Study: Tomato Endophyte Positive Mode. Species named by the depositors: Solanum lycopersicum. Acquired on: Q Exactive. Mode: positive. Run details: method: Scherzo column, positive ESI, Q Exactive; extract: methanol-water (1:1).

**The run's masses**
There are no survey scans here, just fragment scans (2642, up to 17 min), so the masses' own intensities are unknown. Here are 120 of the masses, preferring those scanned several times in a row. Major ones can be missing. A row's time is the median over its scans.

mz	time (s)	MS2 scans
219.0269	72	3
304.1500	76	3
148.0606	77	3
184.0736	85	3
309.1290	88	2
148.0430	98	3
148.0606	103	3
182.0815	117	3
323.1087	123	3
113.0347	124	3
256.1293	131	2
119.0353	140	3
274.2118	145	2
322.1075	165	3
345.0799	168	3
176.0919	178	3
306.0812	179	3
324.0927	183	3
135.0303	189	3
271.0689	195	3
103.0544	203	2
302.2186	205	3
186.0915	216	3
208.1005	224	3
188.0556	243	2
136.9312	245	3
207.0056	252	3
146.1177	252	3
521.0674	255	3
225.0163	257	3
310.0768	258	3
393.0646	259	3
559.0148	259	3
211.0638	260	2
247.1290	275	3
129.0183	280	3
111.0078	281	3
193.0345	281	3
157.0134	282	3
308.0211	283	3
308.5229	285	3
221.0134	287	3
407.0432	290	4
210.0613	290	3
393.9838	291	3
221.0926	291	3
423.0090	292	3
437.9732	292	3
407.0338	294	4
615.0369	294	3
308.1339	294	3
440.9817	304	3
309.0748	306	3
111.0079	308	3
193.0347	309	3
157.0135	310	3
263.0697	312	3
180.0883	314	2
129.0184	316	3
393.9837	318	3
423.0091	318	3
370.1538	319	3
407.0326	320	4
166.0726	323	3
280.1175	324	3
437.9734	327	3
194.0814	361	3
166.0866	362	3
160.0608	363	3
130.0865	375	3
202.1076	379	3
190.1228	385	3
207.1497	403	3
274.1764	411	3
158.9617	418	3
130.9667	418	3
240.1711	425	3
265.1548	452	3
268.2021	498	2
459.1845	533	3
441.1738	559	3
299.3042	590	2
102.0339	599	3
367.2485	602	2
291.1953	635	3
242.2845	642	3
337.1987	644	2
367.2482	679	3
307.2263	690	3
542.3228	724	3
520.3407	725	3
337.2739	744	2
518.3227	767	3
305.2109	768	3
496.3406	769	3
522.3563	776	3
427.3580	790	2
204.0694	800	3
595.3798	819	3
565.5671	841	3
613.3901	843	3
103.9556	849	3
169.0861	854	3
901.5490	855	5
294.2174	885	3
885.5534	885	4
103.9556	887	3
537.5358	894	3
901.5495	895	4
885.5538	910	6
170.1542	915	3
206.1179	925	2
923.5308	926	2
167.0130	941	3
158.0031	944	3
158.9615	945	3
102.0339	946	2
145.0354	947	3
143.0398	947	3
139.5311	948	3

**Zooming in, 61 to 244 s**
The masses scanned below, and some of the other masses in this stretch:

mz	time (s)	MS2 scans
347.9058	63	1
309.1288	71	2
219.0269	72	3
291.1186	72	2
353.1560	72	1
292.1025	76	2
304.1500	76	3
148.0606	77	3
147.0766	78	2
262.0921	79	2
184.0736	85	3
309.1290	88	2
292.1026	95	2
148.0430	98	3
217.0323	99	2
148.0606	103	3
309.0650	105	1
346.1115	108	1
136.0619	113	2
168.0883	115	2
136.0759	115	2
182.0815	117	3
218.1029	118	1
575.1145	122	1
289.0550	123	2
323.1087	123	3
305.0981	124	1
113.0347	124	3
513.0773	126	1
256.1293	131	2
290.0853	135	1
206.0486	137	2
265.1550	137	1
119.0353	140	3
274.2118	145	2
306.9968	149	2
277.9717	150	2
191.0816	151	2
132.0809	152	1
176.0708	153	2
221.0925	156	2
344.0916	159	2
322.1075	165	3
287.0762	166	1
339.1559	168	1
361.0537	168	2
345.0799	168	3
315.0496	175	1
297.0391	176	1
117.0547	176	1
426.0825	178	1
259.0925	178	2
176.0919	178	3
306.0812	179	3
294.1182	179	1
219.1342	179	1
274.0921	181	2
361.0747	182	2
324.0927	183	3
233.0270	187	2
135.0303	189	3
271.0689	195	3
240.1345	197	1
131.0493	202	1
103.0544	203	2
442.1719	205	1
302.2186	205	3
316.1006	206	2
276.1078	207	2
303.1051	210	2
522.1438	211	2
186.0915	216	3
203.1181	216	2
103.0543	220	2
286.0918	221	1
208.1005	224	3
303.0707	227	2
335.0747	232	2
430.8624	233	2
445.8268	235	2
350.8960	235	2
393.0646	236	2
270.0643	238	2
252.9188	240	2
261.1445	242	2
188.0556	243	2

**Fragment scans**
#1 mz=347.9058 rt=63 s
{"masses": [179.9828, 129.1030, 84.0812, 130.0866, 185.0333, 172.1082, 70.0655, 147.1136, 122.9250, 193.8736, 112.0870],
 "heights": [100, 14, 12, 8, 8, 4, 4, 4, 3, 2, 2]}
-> By mass alone: 130.0866 C6H12NO2+, 129.1030 C6H13N2O+, 84.0812 C5H10N+.

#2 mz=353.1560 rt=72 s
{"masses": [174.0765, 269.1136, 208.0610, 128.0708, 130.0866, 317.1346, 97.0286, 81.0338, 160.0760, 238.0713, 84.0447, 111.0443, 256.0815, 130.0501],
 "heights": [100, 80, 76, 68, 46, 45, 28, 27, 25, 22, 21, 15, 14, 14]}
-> Ion C13H25N2O9+, likely [M+H]+ of C13H24N2O9; structure open. Estimated probability 0.98. Class: Carboxylic acids and derivatives.
Assigned peaks:
  81.0338 = C5H5O+
  84.0447 = C4H6NO+
  97.0286 = C5H5O2+
  111.0443 = C6H7O2+
  128.0708 = C6H10NO2+
  130.0501 = C5H8NO3+
  130.0866 = C6H12NO2+
  160.0760 = C10H10NO+
  174.0765 = C7H12NO4+
  208.0610 = C10H10NO4+
  238.0713 = C11H12NO5+
  256.0815 = C11H14NO6+
  269.1136 = C12H17N2O5+
  317.1346 = C13H21N2O7+ loss of 2 H2O

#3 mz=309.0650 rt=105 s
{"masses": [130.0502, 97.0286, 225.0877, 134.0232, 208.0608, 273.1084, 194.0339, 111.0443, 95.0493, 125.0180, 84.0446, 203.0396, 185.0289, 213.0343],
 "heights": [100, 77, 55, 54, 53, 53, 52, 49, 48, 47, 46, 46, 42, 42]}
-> By mass alone: 130.0502 C5H8NO3+, 111.0443 C6H7O2+, 97.0286 C5H5O2+, 95.0493 C6H7O+, 84.0446 C4H6NO+.

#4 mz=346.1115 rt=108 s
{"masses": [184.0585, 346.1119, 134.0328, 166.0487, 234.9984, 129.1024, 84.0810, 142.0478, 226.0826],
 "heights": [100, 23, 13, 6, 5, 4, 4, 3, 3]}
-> Ion C12H21NNaO9+, likely [M+Na]+ of C12H21NO9; structure open. Estimated probability 0.97.
Assigned peaks:
  166.0487 = C6H9NNaO3+
  184.0585 = C6H11NNaO4+
  346.1119 = C12H21NNaO9+ (precursor)

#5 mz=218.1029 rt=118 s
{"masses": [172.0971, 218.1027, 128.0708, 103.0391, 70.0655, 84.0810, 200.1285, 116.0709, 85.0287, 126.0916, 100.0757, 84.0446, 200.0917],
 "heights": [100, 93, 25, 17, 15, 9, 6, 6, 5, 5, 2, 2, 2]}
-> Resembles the [M+H]+ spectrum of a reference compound (O=C(O)C1CCCN1CC(O)C(O)CO, m/z 220.1179); the precursor differs by -H2. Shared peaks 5, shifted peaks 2. Likely C9H15NO5, observed as [M+H]+. Probably two fewer hydrogens (one more ring or double bond); the site is not known. Treat the relationship as a lead only.
Assigned peaks:
  70.0655 = C4H8N+
  84.0810 = C5H10N+
  85.0287 = C4H5O2+
  100.0757 = C5H10NO+
  116.0709 = C5H10NO2+
  128.0708 = C6H10NO2+ loss of C3H6O3
  172.0971 = C8H14NO3+ loss of CH2O2
  200.0917 = C9H14NO4+ loss of H2O
  218.1027 = C9H16NO5+ (precursor)

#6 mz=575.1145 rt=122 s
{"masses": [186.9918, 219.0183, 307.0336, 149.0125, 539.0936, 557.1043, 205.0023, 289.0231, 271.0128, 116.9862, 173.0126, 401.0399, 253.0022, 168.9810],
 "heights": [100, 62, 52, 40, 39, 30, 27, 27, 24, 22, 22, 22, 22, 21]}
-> Neutral losses: H2O to 557.1043, 2 H2O to 539.0936.

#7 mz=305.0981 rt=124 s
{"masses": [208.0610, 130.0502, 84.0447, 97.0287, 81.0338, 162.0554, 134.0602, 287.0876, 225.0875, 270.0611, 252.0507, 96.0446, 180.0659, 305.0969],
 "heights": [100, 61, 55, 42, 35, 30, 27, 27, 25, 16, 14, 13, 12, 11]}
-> Best formula C11H16N2O8 as [M+H]+; not identified further.
Assigned peaks:
  81.0338 = C5H5O+
  84.0447 = C4H6NO+
  96.0446 = C5H6NO+
  97.0287 = C5H5O2+
  130.0502 = C5H8NO3+
  134.0602 = C8H8NO+
  162.0554 = C9H8NO2+
  180.0659 = C9H10NO3+
  208.0610 = C10H10NO4+
  225.0875 = C10H13N2O4+ loss of CH4O4
  252.0507 = C11H10NO6+ loss of 2 H2O + NH3
  270.0611 = C11H12NO7+ loss of H2O + NH3
  287.0876 = C11H15N2O7+ loss of H2O
  305.0969 = C11H17N2O8+ (precursor)

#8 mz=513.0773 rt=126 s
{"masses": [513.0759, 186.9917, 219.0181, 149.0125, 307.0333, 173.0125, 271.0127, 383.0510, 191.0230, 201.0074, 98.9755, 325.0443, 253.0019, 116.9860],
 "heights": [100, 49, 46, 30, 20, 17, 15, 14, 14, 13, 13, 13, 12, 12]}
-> Ranked ion formulas (unconfirmed): C14H27O16P2+, score 0.66. Top candidate: [M+H]+ of C14H26O16P2. If C14H27O16P2+: assigned ions: 383.0510 C9H21O12P2+, 325.0443 C7H19O10P2+, 307.0333 C7H17O9P2+, 271.0127 C7H13O7P2+, 253.0019 C7H11O6P2+, 219.0181 C4H13O6P2+, 201.0074 C4H11O5P2+, 191.0230 C3H13O5P2+, 186.9917 C3H9O5P2+, 173.0125 C3H11O4P2+, 149.0125 CH11O4P2+, 116.9860 H7O3P2+.

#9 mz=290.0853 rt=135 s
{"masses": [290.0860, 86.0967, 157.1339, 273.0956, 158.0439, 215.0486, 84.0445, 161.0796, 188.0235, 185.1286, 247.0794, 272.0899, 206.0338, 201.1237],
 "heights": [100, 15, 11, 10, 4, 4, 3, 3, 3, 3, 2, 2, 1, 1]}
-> Neutral losses: HNCO to 247.0794, C5H8O4 to 158.0439. By mass alone: 86.0967 C5H12N+, 84.0445 C4H6NO+.

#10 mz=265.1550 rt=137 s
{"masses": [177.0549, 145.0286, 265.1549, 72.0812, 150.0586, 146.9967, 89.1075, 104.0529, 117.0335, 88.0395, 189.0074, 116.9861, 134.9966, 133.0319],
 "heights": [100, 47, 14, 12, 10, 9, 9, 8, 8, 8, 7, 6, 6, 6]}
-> Likely Feruloylputrescine, COc1cc(C=CC(=O)NCCCCN)ccc1O (C14H20N2O3, [M+H]+). Estimated probability 0.83.
Assigned peaks:
  72.0812 = C4H10N+ (piece *CCCCN)
  88.0395 = C3H6NO2+
  89.1075 = C4H13N2+ (piece *NCCCCN)
  117.0335 = C8H5O+
  145.0286 = C9H5O2+
  177.0549 = C10H9O3+ feruloyl acylium
  265.1549 = C14H21N2O3+ (precursor)
Candidates for C14H20N2O3 [M+H]+, with the chance of each:
  Feruloylputrescine, COc1cc(C=CC(=O)NCCCCN)ccc1O: 83%
  COc1ccc(C=CC(=O)NCCCCN)cc1O: 4%
  other: 13%

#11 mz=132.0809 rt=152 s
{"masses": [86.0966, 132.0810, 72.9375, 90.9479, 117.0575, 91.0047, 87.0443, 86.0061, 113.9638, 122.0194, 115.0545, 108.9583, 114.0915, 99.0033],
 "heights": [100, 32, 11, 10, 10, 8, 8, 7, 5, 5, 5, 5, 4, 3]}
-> Tentative composition C9H10N+. Much of the strong signal is not assigned to this ion.

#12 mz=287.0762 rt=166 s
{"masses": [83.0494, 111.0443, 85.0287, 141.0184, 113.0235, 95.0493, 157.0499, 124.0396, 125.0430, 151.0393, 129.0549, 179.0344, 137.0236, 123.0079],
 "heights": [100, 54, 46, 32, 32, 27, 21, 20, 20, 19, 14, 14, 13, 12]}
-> Tentative composition C12H15O8+. Estimated probability 0.78.
Assigned peaks:
  83.0494 = C5H7O+
  85.0287 = C4H5O2+
  95.0493 = C6H7O+
  111.0443 = C6H7O2+
  113.0235 = C5H5O3+
  129.0549 = C6H9O3+
  137.0236 = C7H5O3+
  141.0184 = C6H5O4+
  151.0393 = C8H7O3+
  157.0499 = C7H9O4+
  179.0344 = C9H7O4+

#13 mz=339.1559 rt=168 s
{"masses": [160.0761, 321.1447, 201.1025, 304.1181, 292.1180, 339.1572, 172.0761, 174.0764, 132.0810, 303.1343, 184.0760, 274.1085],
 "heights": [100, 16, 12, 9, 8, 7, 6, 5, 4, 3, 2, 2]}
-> Ion C16H23N2O6+, likely [M+H]+ of C16H22N2O6; structure open. Estimated probability 1.00.
Assigned peaks:
  160.0761 = C10H10NO+
  172.0761 = C11H10NO+
  174.0764 = C7H12NO4+
  201.1025 = C12H13N2O+
  292.1180 = C15H18NO5+ loss of CH5NO
  304.1181 = C16H18NO5+ loss of H2O + NH3
  321.1447 = C16H21N2O5+ loss of H2O
  339.1572 = C16H23N2O6+ (precursor)
Candidates for C16H22N2O6 [M+H]+, with the chance of each:
  Oc1ccc2[nH]cc(CCNCC3(O)OCC(O)C(O)C3O)c2c1: 11%
  OCC1OC(O)C(NCCc2c[nH]c3ccc(O)cc23)C(O)C1O (in silico): 4%
  OCC1OC(NCCc2c[nH]c3ccc(O)cc23)C(O)C(O)C1O (in silico): 4%
  other: 81%

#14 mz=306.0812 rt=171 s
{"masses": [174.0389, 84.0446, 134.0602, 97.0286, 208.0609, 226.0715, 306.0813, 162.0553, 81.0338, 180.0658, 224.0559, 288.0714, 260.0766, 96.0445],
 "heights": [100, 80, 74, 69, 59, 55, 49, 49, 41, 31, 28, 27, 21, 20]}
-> Likely calcium adduct ion: CaC5H20N3O9+. Estimated probability 0.52.

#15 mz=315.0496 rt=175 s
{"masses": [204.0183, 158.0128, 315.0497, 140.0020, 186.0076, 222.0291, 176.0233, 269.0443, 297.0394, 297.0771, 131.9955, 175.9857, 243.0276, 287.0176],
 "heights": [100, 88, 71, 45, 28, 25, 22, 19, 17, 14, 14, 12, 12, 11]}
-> Neutral losses: H2O to 297.0394, C2H4 to 287.0176, CH2O2 to 269.0443, C5H7NO3 to 186.0076. Ranked ion formulas (unconfirmed): C10H12N4O6P+, score 0.27; C8H15N2O9S+, score 0.19.

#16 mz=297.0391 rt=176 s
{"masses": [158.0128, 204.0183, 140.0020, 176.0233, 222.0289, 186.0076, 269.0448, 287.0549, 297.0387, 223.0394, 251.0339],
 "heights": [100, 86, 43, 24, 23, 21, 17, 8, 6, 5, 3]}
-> Likely calcium adduct ion: CaC10H13N2O6+. Estimated probability 0.70.

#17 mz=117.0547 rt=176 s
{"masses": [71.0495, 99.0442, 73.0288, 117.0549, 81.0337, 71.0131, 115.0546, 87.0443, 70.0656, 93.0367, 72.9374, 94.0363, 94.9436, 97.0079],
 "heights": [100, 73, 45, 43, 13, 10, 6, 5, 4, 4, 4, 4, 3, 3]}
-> Ion C5H9O3+, likely [M+H]+ of C5H8O3; structure open. Estimated probability 0.85.
Assigned peaks:
  71.0131 = C3H3O2+ loss of C2H6O
  71.0495 = C4H7O+ loss of CH2O2
  73.0288 = C3H5O2+ loss of C2H4O
  81.0337 = C5H5O+ loss of 2 H2O
  87.0443 = C4H7O2+ loss of CH2O
  99.0442 = C5H7O2+ loss of H2O
  117.0549 = C5H9O3+ (precursor)

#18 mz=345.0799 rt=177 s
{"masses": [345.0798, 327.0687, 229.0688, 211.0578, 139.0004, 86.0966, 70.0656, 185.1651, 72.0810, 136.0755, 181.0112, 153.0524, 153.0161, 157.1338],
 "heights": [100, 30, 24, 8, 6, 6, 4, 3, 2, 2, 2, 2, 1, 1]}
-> Neutral losses: H2O to 327.0687. By mass alone: 86.0966 C5H12N+, 72.0810 C4H10N+, 70.0656 C4H8N+.

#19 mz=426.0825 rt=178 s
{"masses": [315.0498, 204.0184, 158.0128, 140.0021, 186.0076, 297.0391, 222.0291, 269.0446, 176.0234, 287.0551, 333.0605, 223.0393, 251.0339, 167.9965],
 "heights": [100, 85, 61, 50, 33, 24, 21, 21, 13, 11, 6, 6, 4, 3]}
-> Likely metal adduct ion. Estimated probability 0.50.

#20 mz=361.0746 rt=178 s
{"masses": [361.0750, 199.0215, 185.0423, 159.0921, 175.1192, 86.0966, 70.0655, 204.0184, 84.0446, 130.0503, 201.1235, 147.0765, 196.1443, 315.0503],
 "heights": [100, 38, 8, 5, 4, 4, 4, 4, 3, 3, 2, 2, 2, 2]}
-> Neutral losses: C6H10O5 to 199.0215, C6H8O6 to 185.0423. By mass alone: 159.0921 C10H11N2+, 130.0503 C5H8NO3+, 86.0966 C5H12N+, 84.0446 C4H6NO+, 70.0655 C4H8N+.

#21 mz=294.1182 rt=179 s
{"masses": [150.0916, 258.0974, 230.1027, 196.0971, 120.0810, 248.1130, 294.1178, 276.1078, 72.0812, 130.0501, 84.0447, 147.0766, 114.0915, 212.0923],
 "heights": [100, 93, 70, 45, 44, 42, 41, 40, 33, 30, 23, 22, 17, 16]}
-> Ion C11H20NO8+, likely [M+H]+ of C11H19NO8; structure open. Estimated probability 0.94. Class: Carboxylic acids and derivatives.
Assigned peaks:
  72.0812 = C4H10N+
  84.0447 = C4H6NO+
  114.0915 = C6H12NO+
  120.0810 = C8H10N+
  130.0501 = C5H8NO3+
  150.0916 = C9H12NO+
  196.0971 = C10H14NO3+
  212.0923 = C10H14NO4+
  230.1027 = C10H16NO5+ loss of CH2O2 + H2O
  248.1130 = C10H18NO6+ loss of CH2O2
  258.0974 = C11H16NO6+ loss of 2 H2O
  276.1078 = C11H18NO7+ loss of H2O
  294.1178 = C11H20NO8+ (precursor)
Candidates for C11H19NO8 [M+H]+, with the chance of each:
  CC(C)C(NC(=O)C1OC(O)C(O)C(O)C1O)C(=O)O (in silico): 17%
  CC(C)C(NC(=O)C(O)C(O)C(O)C(O)C=O)C(=O)O (in silico): 3%
  other: 80%

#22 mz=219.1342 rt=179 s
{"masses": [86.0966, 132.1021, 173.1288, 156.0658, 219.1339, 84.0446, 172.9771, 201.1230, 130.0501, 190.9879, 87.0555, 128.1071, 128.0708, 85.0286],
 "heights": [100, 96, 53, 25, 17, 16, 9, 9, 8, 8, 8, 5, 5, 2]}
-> [M+H]+ of C9H18N2O4; a weak lead is Serylleucine, CC(C)CC(NC(=O)C(N)CO)C(=O)O or something close to it. Estimated probability 0.69. Class: Carboxylic acids and derivatives.
Assigned peaks:
  84.0446 = C4H6NO+
  86.0966 = C5H12N+
  87.0555 = C3H7N2O+
  128.0708 = C6H10NO2+ loss of C3H9NO2
  128.1071 = C7H14NO+ loss of C2H5NO3
  130.0501 = C5H8NO3+ loss of C4H11NO
  132.1021 = C6H14NO2+ loss of C3H5NO2
  156.0658 = C7H10NO3+
  173.1288 = C8H17N2O2+ loss of CH2O2
  201.1230 = C9H17N2O3+ loss of H2O
  219.1339 = C9H19N2O4+ (precursor)

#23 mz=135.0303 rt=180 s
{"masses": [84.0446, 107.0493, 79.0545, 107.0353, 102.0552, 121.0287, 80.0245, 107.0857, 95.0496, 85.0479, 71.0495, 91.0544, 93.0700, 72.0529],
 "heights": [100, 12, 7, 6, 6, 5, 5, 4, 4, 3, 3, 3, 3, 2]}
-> Tentative composition C5H3N4O+. This ion alone may not settle the call. Much of the strong signal is not assigned to this ion.

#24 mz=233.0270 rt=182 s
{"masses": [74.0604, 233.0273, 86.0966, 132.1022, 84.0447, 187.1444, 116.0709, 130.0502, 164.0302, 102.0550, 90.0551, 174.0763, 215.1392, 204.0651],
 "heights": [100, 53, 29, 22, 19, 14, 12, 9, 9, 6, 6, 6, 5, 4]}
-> Unassigned.

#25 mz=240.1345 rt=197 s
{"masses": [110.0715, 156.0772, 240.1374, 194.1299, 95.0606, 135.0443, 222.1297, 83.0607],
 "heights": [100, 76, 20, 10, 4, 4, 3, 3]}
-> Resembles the [M+H]+ spectrum of a known compound (CCC(=O)NC(Cc1c[nH]cn1)C(=O)O, m/z 212.1030); the precursor differs by +C2H4. (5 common, 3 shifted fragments) Formula C11H17N3O3, [M+H]+.
Assigned peaks:
  83.0607 = C4H7N2+
  95.0606 = C5H7N2+
  110.0715 = C5H8N3+
  156.0772 = C6H10N3O2+ loss of C5H8O
  194.1299 = C10H16N3O+ loss of CH2O2
  240.1374 = C11H18N3O3+ (precursor)

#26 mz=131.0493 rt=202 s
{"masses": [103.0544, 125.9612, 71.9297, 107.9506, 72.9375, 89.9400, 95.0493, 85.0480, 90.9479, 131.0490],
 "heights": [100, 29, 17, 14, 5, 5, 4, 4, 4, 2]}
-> Neutral formula C9H8O2 ([M+H-H2O]+); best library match Cinnamic acid, SMILES O=C(O)C=Cc1ccccc1. Belongs to Phenylpropanoids and polyketides > Cinnamic acids and derivatives.
Assigned peaks:
  103.0544 = C8H7+ loss of CO
  131.0490 = C9H7O+ (precursor)

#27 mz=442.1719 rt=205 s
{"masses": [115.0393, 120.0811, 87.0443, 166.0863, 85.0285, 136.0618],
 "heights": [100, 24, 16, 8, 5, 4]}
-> Ion C20H28NO10+, likely [M+H]+ of C20H27NO10; structure open. Estimated probability 0.93.
Assigned peaks:
  85.0285 = C4H5O2+
  87.0443 = C4H7O2+
  115.0393 = C5H7O3+
  120.0811 = C8H10N+
  166.0863 = C9H12NO2+
Candidates, with the chance of each:
  O=C(CCCC(=O)OC1OC(CO)C(O)C(O)C1O)NC(Cc1ccccc1)C(=O)O as [M+H]+ (in silico): 9%
  C=C(C(=O)OCC1OC(OC(=O)C=Cc2ccccc2)C(O)C(O)C1O)C(O)CO as [M+NH4]+: 5%
  COC(=O)CCC(=O)NC(Cc1ccccc1)C(=O)OC1OC(CO)C(O)C(O)C1O as [M+H]+ (in silico): 3%
  other: 83%

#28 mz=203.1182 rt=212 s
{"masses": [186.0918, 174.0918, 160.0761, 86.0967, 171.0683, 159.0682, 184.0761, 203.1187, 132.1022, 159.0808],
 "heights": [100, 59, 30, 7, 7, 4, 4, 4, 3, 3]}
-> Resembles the [M+H]+ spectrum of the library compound (COc1cc2c(cn1)C1NCCC1CC2, m/z 205.1335); the precursor differs by -H2. 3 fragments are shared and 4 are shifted. That gives C12H14N2O ([M+H]+). The scaffold is a hypothesis.
Assigned peaks:
  160.0761 = C10H10NO+ loss of C2H5N
  174.0918 = C11H12NO+ loss of CH3N
  186.0918 = C12H12NO+ loss of NH3
  203.1187 = C12H15N2O+ (precursor)

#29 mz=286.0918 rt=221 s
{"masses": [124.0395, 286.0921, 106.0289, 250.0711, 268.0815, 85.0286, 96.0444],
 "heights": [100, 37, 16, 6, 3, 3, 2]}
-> Composition C12H16NO7+; not identified further. Estimated probability 1.00. Class: Pyridines and derivatives.
Assigned peaks:
  106.0289 = C6H4NO+
  124.0395 = C6H6NO2+
  250.0711 = C12H12NO5+ loss of 2 H2O
  286.0921 = C12H16NO7+ (precursor)
Candidates, with the chance of each:
  Buchananine, O=C(OCC1OC(O)C(O)C(O)C1O)c1cccnc1 as [M+H]+: 25%
  O=CC(O)C(O)C(O)C(O)COC(=O)c1ccncc1 as [M+H]+: 6%
  O=CC(O)C(O)C(O)C(O)COC(=O)c1cccnc1 as [M+H]+: 5%
  N-Glucosylnicotinate, O=C(O)c1ccc[n+](C2OC(CO)C(O)C(O)C2O)c1 as [M]+: 3%
  other: 61%

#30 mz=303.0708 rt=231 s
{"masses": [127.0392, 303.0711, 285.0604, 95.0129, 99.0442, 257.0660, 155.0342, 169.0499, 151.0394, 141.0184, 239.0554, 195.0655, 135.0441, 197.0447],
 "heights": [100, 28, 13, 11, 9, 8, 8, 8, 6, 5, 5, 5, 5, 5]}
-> Precursor ion composition C12H15O9+; no structure assigned.
Assigned peaks:
  95.0129 = C5H3O2+
  99.0442 = C5H7O2+
  127.0392 = C6H7O3+
  135.0441 = C8H7O2+
  141.0184 = C6H5O4+
  151.0394 = C8H7O3+
  155.0342 = C7H7O4+
  169.0499 = C8H9O4+
  195.0655 = C10H11O4+
  197.0447 = C9H9O5+
  239.0554 = C11H11O6+ loss of CH2O2 + H2O
  257.0660 = C11H13O7+ loss of CH2O2
  285.0604 = C12H13O8+ loss of H2O
  303.0711 = C12H15O9+ (precursor)

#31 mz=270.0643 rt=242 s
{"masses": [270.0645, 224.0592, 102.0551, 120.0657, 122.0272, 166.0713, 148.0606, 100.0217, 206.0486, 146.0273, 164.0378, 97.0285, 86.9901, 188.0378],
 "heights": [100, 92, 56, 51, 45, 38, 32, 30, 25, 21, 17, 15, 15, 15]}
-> Ion C8H16NO7S+, likely [M+H]+ of C8H15NO7S; structure open. Estimated probability 1.00.
Assigned peaks:
  86.9901 = C3H3OS+
  97.0285 = C5H5O2+
  100.0217 = C4H6NS+
  102.0551 = C4H8NO2+
  120.0657 = C4H10NO3+
  122.0272 = C3H8NO2S+
  146.0273 = C5H8NO2S+
  148.0606 = C5H10NO4+
  164.0378 = C5H10NO3S+
  166.0713 = C5H12NO5+
  188.0378 = C7H10NO3S+
  206.0486 = C7H12NO4S+ loss of CH2O2 + H2O
  224.0592 = C7H14NO5S+ loss of CH2O2
  270.0645 = C8H16NO7S+ (precursor)
Candidates for C8H15NO7S [M+H]+, with the chance of each:
  O=C(O)C(CS)NCC(O)C(O)C(O)C(=O)O (in silico): 7%
  O=C(O)C(CS)NC(C(=O)O)C(O)C(O)CO (in silico): 6%
  other: 87%

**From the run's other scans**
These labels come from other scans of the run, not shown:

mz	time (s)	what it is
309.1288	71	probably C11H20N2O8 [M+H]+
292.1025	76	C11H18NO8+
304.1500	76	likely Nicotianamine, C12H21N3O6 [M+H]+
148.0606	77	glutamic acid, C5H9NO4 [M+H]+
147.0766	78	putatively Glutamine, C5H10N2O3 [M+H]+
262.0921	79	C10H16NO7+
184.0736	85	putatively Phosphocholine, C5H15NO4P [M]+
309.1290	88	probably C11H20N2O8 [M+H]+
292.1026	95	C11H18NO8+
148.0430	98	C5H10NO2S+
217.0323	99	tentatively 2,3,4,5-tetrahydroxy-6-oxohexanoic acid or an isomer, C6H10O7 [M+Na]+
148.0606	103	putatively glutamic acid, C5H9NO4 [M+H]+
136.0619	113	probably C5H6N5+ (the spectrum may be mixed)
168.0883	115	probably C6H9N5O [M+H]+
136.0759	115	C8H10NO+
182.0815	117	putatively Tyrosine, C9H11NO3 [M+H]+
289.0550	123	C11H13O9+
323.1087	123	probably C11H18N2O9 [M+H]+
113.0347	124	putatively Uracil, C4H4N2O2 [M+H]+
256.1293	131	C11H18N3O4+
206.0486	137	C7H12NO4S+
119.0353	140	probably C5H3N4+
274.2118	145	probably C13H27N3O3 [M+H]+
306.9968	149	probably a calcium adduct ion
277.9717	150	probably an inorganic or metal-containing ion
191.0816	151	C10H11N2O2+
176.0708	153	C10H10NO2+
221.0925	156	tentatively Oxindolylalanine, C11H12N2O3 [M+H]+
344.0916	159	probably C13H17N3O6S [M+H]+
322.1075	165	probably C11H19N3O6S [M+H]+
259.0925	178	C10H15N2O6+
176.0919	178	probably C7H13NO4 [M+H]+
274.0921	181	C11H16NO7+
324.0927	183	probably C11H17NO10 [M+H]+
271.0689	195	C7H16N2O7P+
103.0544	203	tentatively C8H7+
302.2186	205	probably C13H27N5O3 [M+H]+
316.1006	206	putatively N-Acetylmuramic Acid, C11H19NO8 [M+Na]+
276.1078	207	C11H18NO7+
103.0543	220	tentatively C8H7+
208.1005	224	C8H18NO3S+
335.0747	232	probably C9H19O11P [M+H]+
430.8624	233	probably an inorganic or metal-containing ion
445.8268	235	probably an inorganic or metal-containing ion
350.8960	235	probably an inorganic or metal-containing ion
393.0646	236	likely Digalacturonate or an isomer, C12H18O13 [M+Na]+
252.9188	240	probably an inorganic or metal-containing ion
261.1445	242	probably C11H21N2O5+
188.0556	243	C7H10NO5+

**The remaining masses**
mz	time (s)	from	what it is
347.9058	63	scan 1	unknown
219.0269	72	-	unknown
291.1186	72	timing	probably [M+H-H2O]+ of the molecule that gives 309.1288 (C11H20N2O8)
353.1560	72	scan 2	probably C13H24N2O9 [M+H]+
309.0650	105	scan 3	unknown
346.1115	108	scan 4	probably C12H21NO9 [M+Na]+
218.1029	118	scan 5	probably C9H15NO5 [M+H]+
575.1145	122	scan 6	unknown
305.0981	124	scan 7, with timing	probably [M+H-H2O]+ of the molecule that gives 323.1087 (C11H18N2O9)
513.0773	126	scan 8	unknown
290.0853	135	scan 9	unknown
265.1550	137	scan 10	likely Feruloylputrescine, C14H20N2O3 [M+H]+
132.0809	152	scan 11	tentatively C9H10N+ (the spectrum may be mixed)
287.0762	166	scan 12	tentatively C12H15O8+
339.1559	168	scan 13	probably C16H22N2O6 [M+H]+
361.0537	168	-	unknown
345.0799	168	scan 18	unknown
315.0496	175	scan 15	unknown
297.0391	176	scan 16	probably a calcium adduct ion
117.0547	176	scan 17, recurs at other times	probably C5H8O3 [M+H]+ (perhaps background, or a peak's tail)
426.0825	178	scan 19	probably a metal adduct ion
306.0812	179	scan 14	probably a calcium adduct ion
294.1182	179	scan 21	probably C11H19NO8 [M+H]+
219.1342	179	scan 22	tentatively Serylleucine or an isomer, C9H18N2O4 [M+H]+
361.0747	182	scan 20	unknown
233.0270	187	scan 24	unknown
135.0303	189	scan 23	tentatively C5H3N4O+ (the spectrum may be mixed)
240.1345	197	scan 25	probably C11H17N3O3 [M+H]+
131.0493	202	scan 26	putatively Cinnamic acid, C9H8O2 [M+H-H2O]+
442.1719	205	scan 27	probably C20H27NO10 [M+H]+
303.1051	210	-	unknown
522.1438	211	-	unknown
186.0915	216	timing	probably [M+H-NH3]+ of the molecule that gives 203.1181 (C12H14N2O)
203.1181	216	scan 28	probably C12H14N2O [M+H]+
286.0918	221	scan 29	C12H16NO7+
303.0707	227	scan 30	C12H15O9+
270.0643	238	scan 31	probably C8H15NO7S [M+H]+

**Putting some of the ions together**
- At 71 s, 2 masses probably come from one molecule, C11H20N2O8: 309.1288 [M+H]+ and 291.1186 [M+H-H2O]+.
- At 123 s, 2 masses probably come from one molecule, C11H18N2O9: 323.1087 [M+H]+ and 305.0981 [M+H-H2O]+.
- At 216 s, 2 masses probably come from one molecule, C12H14N2O: 203.1181 [M+H]+ and 186.0915 [M+H-NH3]+.